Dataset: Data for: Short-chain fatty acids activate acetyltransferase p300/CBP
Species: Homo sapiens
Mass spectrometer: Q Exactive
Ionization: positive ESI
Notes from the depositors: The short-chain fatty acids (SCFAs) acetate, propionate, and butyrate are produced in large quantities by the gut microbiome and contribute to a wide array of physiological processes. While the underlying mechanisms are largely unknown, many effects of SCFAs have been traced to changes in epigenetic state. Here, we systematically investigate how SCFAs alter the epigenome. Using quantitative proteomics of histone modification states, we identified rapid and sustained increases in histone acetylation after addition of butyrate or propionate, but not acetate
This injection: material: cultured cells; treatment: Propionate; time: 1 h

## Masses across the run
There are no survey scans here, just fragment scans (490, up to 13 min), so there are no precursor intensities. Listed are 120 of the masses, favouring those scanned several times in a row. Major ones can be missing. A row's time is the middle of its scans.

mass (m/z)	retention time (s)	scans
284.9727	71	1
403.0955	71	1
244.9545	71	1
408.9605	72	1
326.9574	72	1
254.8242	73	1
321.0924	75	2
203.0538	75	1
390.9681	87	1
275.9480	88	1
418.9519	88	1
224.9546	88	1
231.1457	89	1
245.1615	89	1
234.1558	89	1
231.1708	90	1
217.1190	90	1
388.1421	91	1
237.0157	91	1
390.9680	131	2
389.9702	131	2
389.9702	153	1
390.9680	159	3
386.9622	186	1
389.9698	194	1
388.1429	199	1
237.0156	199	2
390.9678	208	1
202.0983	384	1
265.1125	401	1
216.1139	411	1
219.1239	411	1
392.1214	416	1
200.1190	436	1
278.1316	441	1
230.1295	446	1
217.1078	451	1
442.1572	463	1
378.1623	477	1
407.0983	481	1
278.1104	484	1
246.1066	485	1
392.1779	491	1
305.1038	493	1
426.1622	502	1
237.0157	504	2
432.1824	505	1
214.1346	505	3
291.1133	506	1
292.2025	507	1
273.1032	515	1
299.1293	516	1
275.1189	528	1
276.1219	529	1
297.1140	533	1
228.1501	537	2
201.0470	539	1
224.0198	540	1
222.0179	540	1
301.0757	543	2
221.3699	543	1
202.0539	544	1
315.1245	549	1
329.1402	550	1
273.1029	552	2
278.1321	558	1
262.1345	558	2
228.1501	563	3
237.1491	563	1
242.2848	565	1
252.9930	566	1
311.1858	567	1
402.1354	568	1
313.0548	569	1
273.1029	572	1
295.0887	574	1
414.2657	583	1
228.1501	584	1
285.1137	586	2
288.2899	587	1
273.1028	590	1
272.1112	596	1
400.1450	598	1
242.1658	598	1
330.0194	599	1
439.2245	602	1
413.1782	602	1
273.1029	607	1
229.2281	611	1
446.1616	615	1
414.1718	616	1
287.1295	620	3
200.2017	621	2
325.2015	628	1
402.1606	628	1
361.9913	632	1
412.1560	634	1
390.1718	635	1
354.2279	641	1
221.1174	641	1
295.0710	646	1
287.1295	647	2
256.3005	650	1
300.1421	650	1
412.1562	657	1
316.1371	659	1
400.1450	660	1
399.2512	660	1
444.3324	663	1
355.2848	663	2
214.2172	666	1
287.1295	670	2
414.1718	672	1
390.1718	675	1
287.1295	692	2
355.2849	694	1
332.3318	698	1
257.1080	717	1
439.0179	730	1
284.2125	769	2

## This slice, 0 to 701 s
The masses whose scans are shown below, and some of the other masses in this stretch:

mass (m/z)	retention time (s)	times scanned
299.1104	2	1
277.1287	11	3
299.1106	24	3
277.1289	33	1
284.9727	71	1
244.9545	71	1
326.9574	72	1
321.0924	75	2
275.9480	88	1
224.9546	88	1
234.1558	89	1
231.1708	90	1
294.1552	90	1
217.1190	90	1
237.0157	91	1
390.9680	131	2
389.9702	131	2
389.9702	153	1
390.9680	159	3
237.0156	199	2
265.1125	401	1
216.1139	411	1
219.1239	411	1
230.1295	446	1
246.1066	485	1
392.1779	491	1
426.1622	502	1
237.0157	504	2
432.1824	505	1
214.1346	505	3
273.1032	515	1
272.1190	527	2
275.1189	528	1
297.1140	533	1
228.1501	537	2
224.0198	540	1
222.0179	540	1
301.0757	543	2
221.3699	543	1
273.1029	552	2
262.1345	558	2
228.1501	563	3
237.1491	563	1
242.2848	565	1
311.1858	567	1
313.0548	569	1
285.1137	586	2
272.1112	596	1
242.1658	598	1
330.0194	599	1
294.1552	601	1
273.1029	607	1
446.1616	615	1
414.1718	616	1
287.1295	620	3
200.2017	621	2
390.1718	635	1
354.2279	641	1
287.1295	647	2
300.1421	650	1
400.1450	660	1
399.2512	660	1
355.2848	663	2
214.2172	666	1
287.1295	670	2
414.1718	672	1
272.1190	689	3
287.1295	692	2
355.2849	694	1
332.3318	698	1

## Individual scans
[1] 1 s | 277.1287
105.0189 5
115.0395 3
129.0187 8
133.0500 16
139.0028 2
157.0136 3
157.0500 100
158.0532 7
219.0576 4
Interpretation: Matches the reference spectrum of Triethyl citrate. Formula C12H20O7, ion [M+H]+, structure CCOC(=O)CC(O)(CC(=O)OCC)C(=O)OCC. No standard was run, so an isomer is possible. Class: Carboxylic acids and derivatives.
Assigned peaks: 105.0189 = C3H5O4+ | 115.0395 = C5H7O3+ | 129.0187 = C5H5O4+ | 133.0500 = C5H9O4+

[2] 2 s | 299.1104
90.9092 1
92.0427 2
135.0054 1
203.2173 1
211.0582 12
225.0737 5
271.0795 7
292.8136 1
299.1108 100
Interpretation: C12H20O7, seen as [M+Na]+; assigned to Triethyl citrate, CCOC(=O)CC(O)(CC(=O)OCC)C(=O)OCC. Class: Carboxylic acids and derivatives.
Chance of each structure for C12H20O7 [M+Na]+: Triethyl citrate, CCOC(=O)CC(O)(CC(=O)OCC)C(=O)OCC (91%) | none of these (9%)
Assigned peaks: 135.0054 = C5H4NaO3+ | 211.0582 = C8H12NaO5+ | 225.0737 = C9H14NaO5+ | 271.0795 = C10H16NaO7+ | 299.1108 = C12H20NaO7+ precursor

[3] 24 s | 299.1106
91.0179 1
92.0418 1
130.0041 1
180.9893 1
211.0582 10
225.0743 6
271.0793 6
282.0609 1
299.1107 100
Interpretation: C12H20O7, seen as [M+Na]+; assigned to Triethyl citrate, CCOC(=O)CC(O)(CC(=O)OCC)C(=O)OCC. Class: Carboxylic acids and derivatives.
Chance of each structure for C12H20O7 [M+Na]+: Triethyl citrate, CCOC(=O)CC(O)(CC(=O)OCC)C(=O)OCC (91%) | none of these (9%)
Assigned peaks: 211.0582 = C8H12NaO5+ | 225.0743 = C9H14NaO5+ | 271.0793 = C10H16NaO7+ | 299.1107 = C12H20NaO7+ precursor

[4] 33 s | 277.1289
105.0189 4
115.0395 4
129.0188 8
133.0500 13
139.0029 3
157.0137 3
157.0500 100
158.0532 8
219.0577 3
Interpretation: C12H20O7, seen as [M+H]+. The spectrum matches Triethyl citrate, CCOC(=O)CC(O)(CC(=O)OCC)C(=O)OCC (MSI level 2). Compound class: Organic acids and derivatives > Carboxylic acids and derivatives.
Assigned peaks: 105.0189 = C3H5O4+ | 115.0395 = C5H7O3+ | 129.0188 = C5H5O4+ | 133.0500 = C5H9O4+

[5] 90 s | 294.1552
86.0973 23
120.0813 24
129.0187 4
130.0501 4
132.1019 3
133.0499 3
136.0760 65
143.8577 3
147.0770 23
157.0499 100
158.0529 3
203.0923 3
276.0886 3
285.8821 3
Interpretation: Ion formula C12H24NO7+; adduct and structure open. Class: Carboxylic acids and derivatives.

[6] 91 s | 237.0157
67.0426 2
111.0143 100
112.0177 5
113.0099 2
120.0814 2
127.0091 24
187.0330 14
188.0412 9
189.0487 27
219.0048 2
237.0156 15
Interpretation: Likely formula C10H8N2OS2 ([M+H]+, ion C10H9N2OS2+). Class: Pyridines and derivatives.
Chance of each structure for C10H8N2OS2 [M+H]+: 2-pyridin-2-ylsulfinylsulfanylpyridine, [O-][S+](Sc1ccccn1)c1ccccn1 (43%) | 1-oxido-2-(pyridin-2-yldisulfanyl)pyridin-1-ium, [O-][n+]1ccccc1SSc1ccccn1 (7%) | 4-pyridin-4-ylsulfinylsulfanylpyridine, O=S(Sc1ccncc1)c1ccncc1 (4%) | none of these (46%)
Assigned peaks: 111.0143 = C5H5NS+• | 127.0091 = C5H5NOS+• | 187.0330 = C10H7N2S+ | 189.0487 = C10H9N2S+ | 237.0156 = C10H9N2OS2+ precursor

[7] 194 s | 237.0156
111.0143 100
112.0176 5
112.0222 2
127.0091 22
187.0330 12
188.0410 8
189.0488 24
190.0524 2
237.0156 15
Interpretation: Likely formula C10H8N2OS2 ([M+H]+, ion C10H9N2OS2+). Class: Pyridines and derivatives.
Chance of each structure for C10H8N2OS2 [M+H]+: 2-pyridin-2-ylsulfinylsulfanylpyridine, [O-][S+](Sc1ccccn1)c1ccccn1 (43%) | 1-oxido-2-(pyridin-2-yldisulfanyl)pyridin-1-ium, [O-][n+]1ccccc1SSc1ccccn1 (7%) | 4-pyridin-4-ylsulfinylsulfanylpyridine, O=S(Sc1ccncc1)c1ccncc1 (4%) | none of these (46%)
Assigned peaks: 111.0143 = C5H5NS+• | 127.0091 = C5H5NOS+• | 187.0330 = C10H7N2S+ | 189.0488 = C10H9N2S+ | 237.0156 = C10H9N2OS2+ precursor

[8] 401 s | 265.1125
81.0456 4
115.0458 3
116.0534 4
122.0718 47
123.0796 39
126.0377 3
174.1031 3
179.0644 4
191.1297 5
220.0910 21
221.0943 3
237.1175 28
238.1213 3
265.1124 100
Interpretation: Ion formula C12H17N4OS+; adduct and structure open.
Assigned peaks: 81.0456 = C4H5N2+ | 116.0534 = C5H10NS+ | 122.0718 = C6H8N3+ | 123.0796 = C6H9N3+• | 126.0377 = C6H8NS+ | 174.1031 = C10H12N3+ | 179.0644 = C9H11N2S+ | 191.1297 = C10H15N4+ | 220.0910 = C11H14N3S+ | 237.1175 = C11H17N4S+ | 265.1124 = C12H17N4OS+ precursor

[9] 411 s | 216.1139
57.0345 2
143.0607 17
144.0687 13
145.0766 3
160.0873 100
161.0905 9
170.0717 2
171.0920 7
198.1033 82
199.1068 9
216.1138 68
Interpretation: Likely formula C12H13N3O ([M+H]+, ion C12H14N3O+). Class: Quinolines and derivatives.
Chance of each structure for C12H13N3O [M+H]+: CCC(=O)NNc1ccc2ccccc2n1 (in silico) (19%) | none of these (81%)
Assigned peaks: 143.0607 = C9H7N2+ | 144.0687 = C9H8N2+• | 160.0873 = C9H10N3+ | 171.0920 = C11H11N2+ | 198.1033 = C12H12N3+ | 216.1138 = C12H14N3O+ precursor

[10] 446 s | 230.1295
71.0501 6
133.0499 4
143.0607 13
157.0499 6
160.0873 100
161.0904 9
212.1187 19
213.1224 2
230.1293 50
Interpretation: Likely formula C13H15N3O ([M+H]+, ion C13H16N3O+).
Chance of each structure for C13H15N3O [M+H]+: CCCC(=O)NNc1ccc2ccccc2n1 (in silico) (9%) | CC(C)C(=O)NNc1ccc2ccccc2n1 (in silico) (4%) | none of these (87%)
Assigned peaks: 71.0501 = C4H7O+ | 143.0607 = C9H7N2+ | 160.0873 = C9H10N3+ | 212.1187 = C13H14N3+ | 230.1293 = C13H16N3O+ precursor

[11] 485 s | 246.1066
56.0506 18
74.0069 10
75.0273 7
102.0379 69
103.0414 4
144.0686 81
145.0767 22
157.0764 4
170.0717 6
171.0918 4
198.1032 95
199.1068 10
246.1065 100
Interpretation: Likely formula C13H15N3S ([M+H]+, ion C13H16N3S+).
Chance of each structure for C13H15N3S [M+H]+: CCC(=NNc1ccc2ccccc2n1)SC (in silico) (22%) | none of these (78%)
Assigned peaks: 56.0506 = C3H6N+ | 74.0069 = C2H4NS+ | 75.0273 = C3H7S+ | 102.0379 = C4H8NS+ | 144.0686 = C9H8N2+• | 145.0767 = C9H9N2+ | 157.0764 = C10H9N2+ | 170.0717 = C10H8N3+ | 198.1032 = C12H12N3+ | 246.1065 = C13H16N3S+ precursor

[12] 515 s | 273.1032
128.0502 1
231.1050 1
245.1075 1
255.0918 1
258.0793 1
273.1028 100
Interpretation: Likely formula C18H12N2O ([M+H]+, ion C18H13N2O+).
Chance of each structure for C18H12N2O [M+H]+: 5,7-dihydroindolo[2,3-b]carbazol-6-ol, Oc1c2[nH]c3ccccc3c2cc2c1[nH]c1ccccc12 (24%) | 11,12-dihydroindolo[2,3-a]carbazol-5-ol, Oc1cc2c3ccccc3[nH]c2c2[nH]c3ccccc3c12 (22%) | O=C1C2=C3Nc4ccccc4C3C=CN2c2ccccc21 (14%) | 3-(quinolin-8-ylmethylidene)-1H-indol-2-one, O=C1Nc2ccccc2C1=Cc1cccc2cccnc12 (5%) | none of these (35%)
Assigned peaks: 128.0502 = C9H6N+ | 231.1050 = C17H13N+• | 245.1075 = C17H13N2+ | 255.0918 = C18H11N2+ | 258.0793 = C17H10N2O+• | 273.1028 = C18H13N2O+ precursor

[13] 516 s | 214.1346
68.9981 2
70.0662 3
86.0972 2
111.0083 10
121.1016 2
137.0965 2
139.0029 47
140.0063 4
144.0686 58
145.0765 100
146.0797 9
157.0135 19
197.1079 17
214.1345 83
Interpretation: Likely formula C13H15N3 ([M+H]+, ion C13H16N3+).
Assigned peaks: 144.0686 = C9H8N2+• | 145.0765 = C9H9N2+ | 197.1079 = C13H13N2+ | 214.1345 = C13H16N3+ precursor

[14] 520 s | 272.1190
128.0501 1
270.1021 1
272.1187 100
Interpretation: Ion formula C18H14N3+; adduct and structure open.
Assigned peaks: 128.0501 = C9H6N+ | 272.1187 = C18H14N3+ precursor

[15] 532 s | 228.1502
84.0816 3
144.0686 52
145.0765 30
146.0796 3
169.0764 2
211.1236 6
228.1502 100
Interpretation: Likely formula C14H17N3 ([M+H]+, ion C14H18N3+). Class: Quinolines and derivatives.
Assigned peaks: 84.0816 = C5H10N+ | 144.0686 = C9H8N2+• | 145.0765 = C9H9N2+ | 211.1236 = C14H15N2+ | 228.1502 = C14H18N3+ precursor

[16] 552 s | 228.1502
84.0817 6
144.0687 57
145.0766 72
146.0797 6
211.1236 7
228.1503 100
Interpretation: Likely formula C14H17N3 ([M+H]+, ion C14H18N3+). Class: Quinolines and derivatives.
Assigned peaks: 84.0817 = C5H10N+ | 144.0687 = C9H8N2+• | 145.0766 = C9H9N2+ | 211.1236 = C14H15N2+ | 228.1503 = C14H18N3+ precursor

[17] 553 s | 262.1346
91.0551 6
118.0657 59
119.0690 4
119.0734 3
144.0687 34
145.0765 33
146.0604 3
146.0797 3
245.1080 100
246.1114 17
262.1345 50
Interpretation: Likely formula C17H15N3 ([M+H]+, ion C17H16N3+).
Chance of each structure for C17H15N3 [M+H]+: N-[(E)-(2-methylphenyl)methylideneamino]quinolin-2-amine, Cc1ccccc1C=NNc1ccc2ccccc2n1 (47%) | N-[(E)-(4-methylphenyl)methylideneamino]quinolin-2-amine, Cc1ccc(C=NNc2ccc3ccccc3n2)cc1 (19%) | none of these (34%)
Assigned peaks: 91.0551 = C7H7+ | 118.0657 = C8H8N+ | 144.0687 = C9H8N2+• | 145.0765 = C9H9N2+ | 245.1080 = C17H13N2+ | 262.1345 = C17H16N3+ precursor

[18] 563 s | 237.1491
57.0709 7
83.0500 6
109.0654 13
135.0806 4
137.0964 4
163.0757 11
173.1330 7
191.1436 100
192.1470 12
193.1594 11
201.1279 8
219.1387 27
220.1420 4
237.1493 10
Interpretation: Likely formula C14H20O3 ([M+H]+, ion C14H21O3+).
Assigned peaks: 57.0709 = C4H9+ | 83.0500 = C5H7O+ | 109.0654 = C7H9O+ | 135.0806 = C9H11O+ | 137.0964 = C9H13O+ | 163.0757 = C10H11O2+ | 173.1330 = C13H17+ | 191.1436 = C13H19O+ | 193.1594 = C13H21O+ | 201.1279 = C14H17O+ | 219.1387 = C14H19O2+ | 237.1493 = C14H21O3+ precursor

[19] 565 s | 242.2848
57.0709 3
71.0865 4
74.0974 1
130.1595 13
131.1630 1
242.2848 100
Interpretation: Ion formula C16H36N+; adduct and structure open. Class: Organonitrogen compounds.
Assigned peaks: 57.0709 = C4H9+ | 71.0865 = C5H11+ | 74.0974 = C4H12N+ | 130.1595 = C8H20N+ | 242.2848 = C16H36N+ precursor

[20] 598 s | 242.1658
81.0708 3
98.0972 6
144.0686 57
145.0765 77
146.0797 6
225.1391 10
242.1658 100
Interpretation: Likely formula C15H19N3 ([M+H]+, ion C15H20N3+).
Assigned peaks: 98.0972 = C6H12N+ | 144.0686 = C9H8N2+• | 145.0765 = C9H9N2+ | 225.1391 = C15H17N2+ | 242.1658 = C15H20N3+ precursor

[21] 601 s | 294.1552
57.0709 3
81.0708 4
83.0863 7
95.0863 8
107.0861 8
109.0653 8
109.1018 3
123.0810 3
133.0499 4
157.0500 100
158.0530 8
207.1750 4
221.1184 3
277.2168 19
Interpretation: C12H20O7, seen as [M+NH4]+; assigned to Triethyl citrate, CCOC(=O)CC(O)(CC(=O)OCC)C(=O)OCC. Class: Carboxylic acids and derivatives.
Chance of each structure for C12H20O7 [M+NH4]+: Triethyl citrate, CCOC(=O)CC(O)(CC(=O)OCC)C(=O)OCC (90%) | none of these (10%)
Assigned peaks: 83.0863 = C6H11+ | 95.0863 = C7H11+ | 107.0861 = C8H11+ | 109.0653 = C7H9O+

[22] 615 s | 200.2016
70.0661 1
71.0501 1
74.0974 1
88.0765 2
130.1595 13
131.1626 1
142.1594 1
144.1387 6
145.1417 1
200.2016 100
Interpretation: Likely formula C12H25NO ([M+H]+, ion C12H26NO+).
Chance of each structure for C12H25NO [M+H]+: N,N-dibutylbutanamide, CCCCN(CCCC)C(=O)CCC (17%) | 4-(dibutylamino)butanal, CCCCN(CCCC)CCCC=O (7%) | none of these (76%)
Assigned peaks: 70.0661 = C4H8N+ | 71.0501 = C4H7O+ | 74.0974 = C4H12N+ | 88.0765 = C4H10NO+ | 130.1595 = C8H20N+ | 142.1594 = C9H20N+ | 144.1387 = C8H18NO+ | 200.2016 = C12H26NO+ precursor

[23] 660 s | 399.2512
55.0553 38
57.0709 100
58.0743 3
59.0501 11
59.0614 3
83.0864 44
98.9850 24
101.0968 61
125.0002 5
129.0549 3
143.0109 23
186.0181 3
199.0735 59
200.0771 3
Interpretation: Putatively Tri(butoxyethyl)phosphate (C18H39O7P, [M+H]+): CCCCOCCOP(=O)(OCCOCCCC)OCCOCCCC. Compound class: Organic acids and derivatives > Organic phosphoric acids and derivatives.
Assigned peaks: 55.0553 = C4H7+ | 57.0709 = C4H9+ | 59.0501 = C3H7O+ | 83.0864 = C6H11+ | 98.9850 = H4O4P+ | 101.0968 = C6H13O+ | 125.0002 = C2H6O4P+ | 143.0109 = C2H8O5P+ | 199.0735 = C6H16O5P+

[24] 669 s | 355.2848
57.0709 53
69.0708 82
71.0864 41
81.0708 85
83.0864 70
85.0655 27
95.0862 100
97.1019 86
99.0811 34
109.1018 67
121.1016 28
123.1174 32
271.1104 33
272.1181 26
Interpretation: Ion formula C21H39O4+; adduct and structure open.
Assigned peaks: 57.0709 = C4H9+ | 69.0708 = C5H9+ | 71.0864 = C5H11+ | 81.0708 = C6H9+ | 83.0864 = C6H11+ | 85.0655 = C5H9O+ | 95.0862 = C7H11+ | 97.1019 = C7H13+ | 99.0811 = C6H11O+ | 109.1018 = C8H13+ | 121.1016 = C9H13+ | 123.1174 = C9H15+

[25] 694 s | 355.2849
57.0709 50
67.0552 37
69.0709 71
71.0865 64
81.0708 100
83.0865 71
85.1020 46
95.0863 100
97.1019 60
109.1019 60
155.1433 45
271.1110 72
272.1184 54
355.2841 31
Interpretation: Ion formula C21H39O4+; adduct and structure open.
Assigned peaks: 57.0709 = C4H9+ | 67.0552 = C5H7+ | 69.0709 = C5H9+ | 71.0865 = C5H11+ | 81.0708 = C6H9+ | 83.0865 = C6H11+ | 85.1020 = C6H13+ | 95.0863 = C7H11+ | 97.1019 = C7H13+ | 109.1019 = C8H13+ | 155.1433 = C10H19O+ | 355.2841 = C21H39O4+ precursor

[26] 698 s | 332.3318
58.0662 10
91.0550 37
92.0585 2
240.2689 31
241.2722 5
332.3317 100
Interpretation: Benzyl-dimethyl-tetradecylammonium, CCCCCCCCCCCCCC[N+](C)(C)Cc1ccccc1 or a close isomer (C23H42N, [M]+). Class: Benzene and substituted derivatives.
Assigned peaks: 58.0662 = C3H8N+ | 91.0550 = C7H7+ | 240.2689 = C16H34N+ | 332.3317 = C23H42N+ precursor

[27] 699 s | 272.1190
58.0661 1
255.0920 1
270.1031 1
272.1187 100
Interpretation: Ion formula C18H14N3+; adduct and structure open.
Assigned peaks: 255.0920 = C18H11N2+ | 272.1187 = C18H14N3+ precursor

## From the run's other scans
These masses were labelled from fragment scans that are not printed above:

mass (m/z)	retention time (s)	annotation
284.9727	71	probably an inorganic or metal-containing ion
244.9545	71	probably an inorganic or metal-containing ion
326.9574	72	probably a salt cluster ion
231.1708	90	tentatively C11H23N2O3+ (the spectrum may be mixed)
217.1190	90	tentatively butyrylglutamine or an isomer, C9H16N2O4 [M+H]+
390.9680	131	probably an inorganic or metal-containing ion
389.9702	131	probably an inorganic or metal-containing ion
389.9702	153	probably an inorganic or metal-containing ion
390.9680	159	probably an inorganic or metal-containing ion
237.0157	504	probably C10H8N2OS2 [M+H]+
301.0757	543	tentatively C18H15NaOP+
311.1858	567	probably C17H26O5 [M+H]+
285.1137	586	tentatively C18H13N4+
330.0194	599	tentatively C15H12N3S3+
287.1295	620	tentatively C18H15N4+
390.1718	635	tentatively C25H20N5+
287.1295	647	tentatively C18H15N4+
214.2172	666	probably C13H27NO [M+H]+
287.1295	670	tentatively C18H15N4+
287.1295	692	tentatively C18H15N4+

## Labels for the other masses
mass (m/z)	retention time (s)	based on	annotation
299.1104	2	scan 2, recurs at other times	Triethyl citrate, C12H20O7 [M+Na]+, usually a lab contaminant (perhaps background, or a peak's tail)
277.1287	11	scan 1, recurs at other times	putatively Triethyl citrate, C12H20O7 [M+H]+, usually a lab contaminant (perhaps background, or a peak's tail)
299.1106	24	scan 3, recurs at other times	Triethyl citrate, C12H20O7 [M+Na]+, usually a lab contaminant (perhaps background, or a peak's tail)
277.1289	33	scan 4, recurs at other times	putatively Triethyl citrate, C12H20O7 [M+H]+, usually a lab contaminant (perhaps background, or a peak's tail)
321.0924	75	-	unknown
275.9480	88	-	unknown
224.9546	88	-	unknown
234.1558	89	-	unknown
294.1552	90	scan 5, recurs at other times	C12H24NO7+ (perhaps background, or a peak's tail)
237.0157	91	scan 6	probably C10H8N2OS2 [M+H]+
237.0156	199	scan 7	probably C10H8N2OS2 [M+H]+
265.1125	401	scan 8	C12H17N4OS+
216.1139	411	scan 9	probably C12H13N3O [M+H]+
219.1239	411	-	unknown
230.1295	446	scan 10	probably C13H15N3O [M+H]+
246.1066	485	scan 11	probably C13H15N3S [M+H]+
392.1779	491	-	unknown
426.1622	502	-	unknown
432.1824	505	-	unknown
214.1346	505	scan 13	probably C13H15N3 [M+H]+
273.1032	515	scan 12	probably C18H12N2O [M+H]+
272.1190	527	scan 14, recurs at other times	C18H14N3+ (perhaps background, or a peak's tail)
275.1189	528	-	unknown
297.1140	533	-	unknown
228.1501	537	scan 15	probably C14H17N3 [M+H]+
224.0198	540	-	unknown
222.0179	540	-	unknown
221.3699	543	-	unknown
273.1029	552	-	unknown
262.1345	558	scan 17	probably C17H15N3 [M+H]+
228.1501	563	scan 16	probably C14H17N3 [M+H]+
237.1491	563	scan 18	probably C14H20O3 [M+H]+
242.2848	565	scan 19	C16H36N+
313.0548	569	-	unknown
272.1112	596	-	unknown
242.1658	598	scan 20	probably C15H19N3 [M+H]+
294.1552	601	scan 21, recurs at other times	Triethyl citrate, C12H20O7 [M+NH4]+, usually a lab contaminant (perhaps background, or a peak's tail)
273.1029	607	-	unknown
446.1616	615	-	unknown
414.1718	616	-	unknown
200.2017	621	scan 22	probably C12H25NO [M+H]+
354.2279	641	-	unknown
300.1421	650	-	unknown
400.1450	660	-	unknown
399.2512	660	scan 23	putatively Tri(butoxyethyl)phosphate, C18H39O7P [M+H]+, usually a lab contaminant
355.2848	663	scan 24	C21H39O4+
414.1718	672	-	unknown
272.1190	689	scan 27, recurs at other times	C18H14N3+ (perhaps background, or a peak's tail)
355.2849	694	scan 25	C21H39O4+
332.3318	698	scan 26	Benzyl-dimethyl-tetradecylammonium or an isomer, C23H42N [M]+, usually a lab contaminant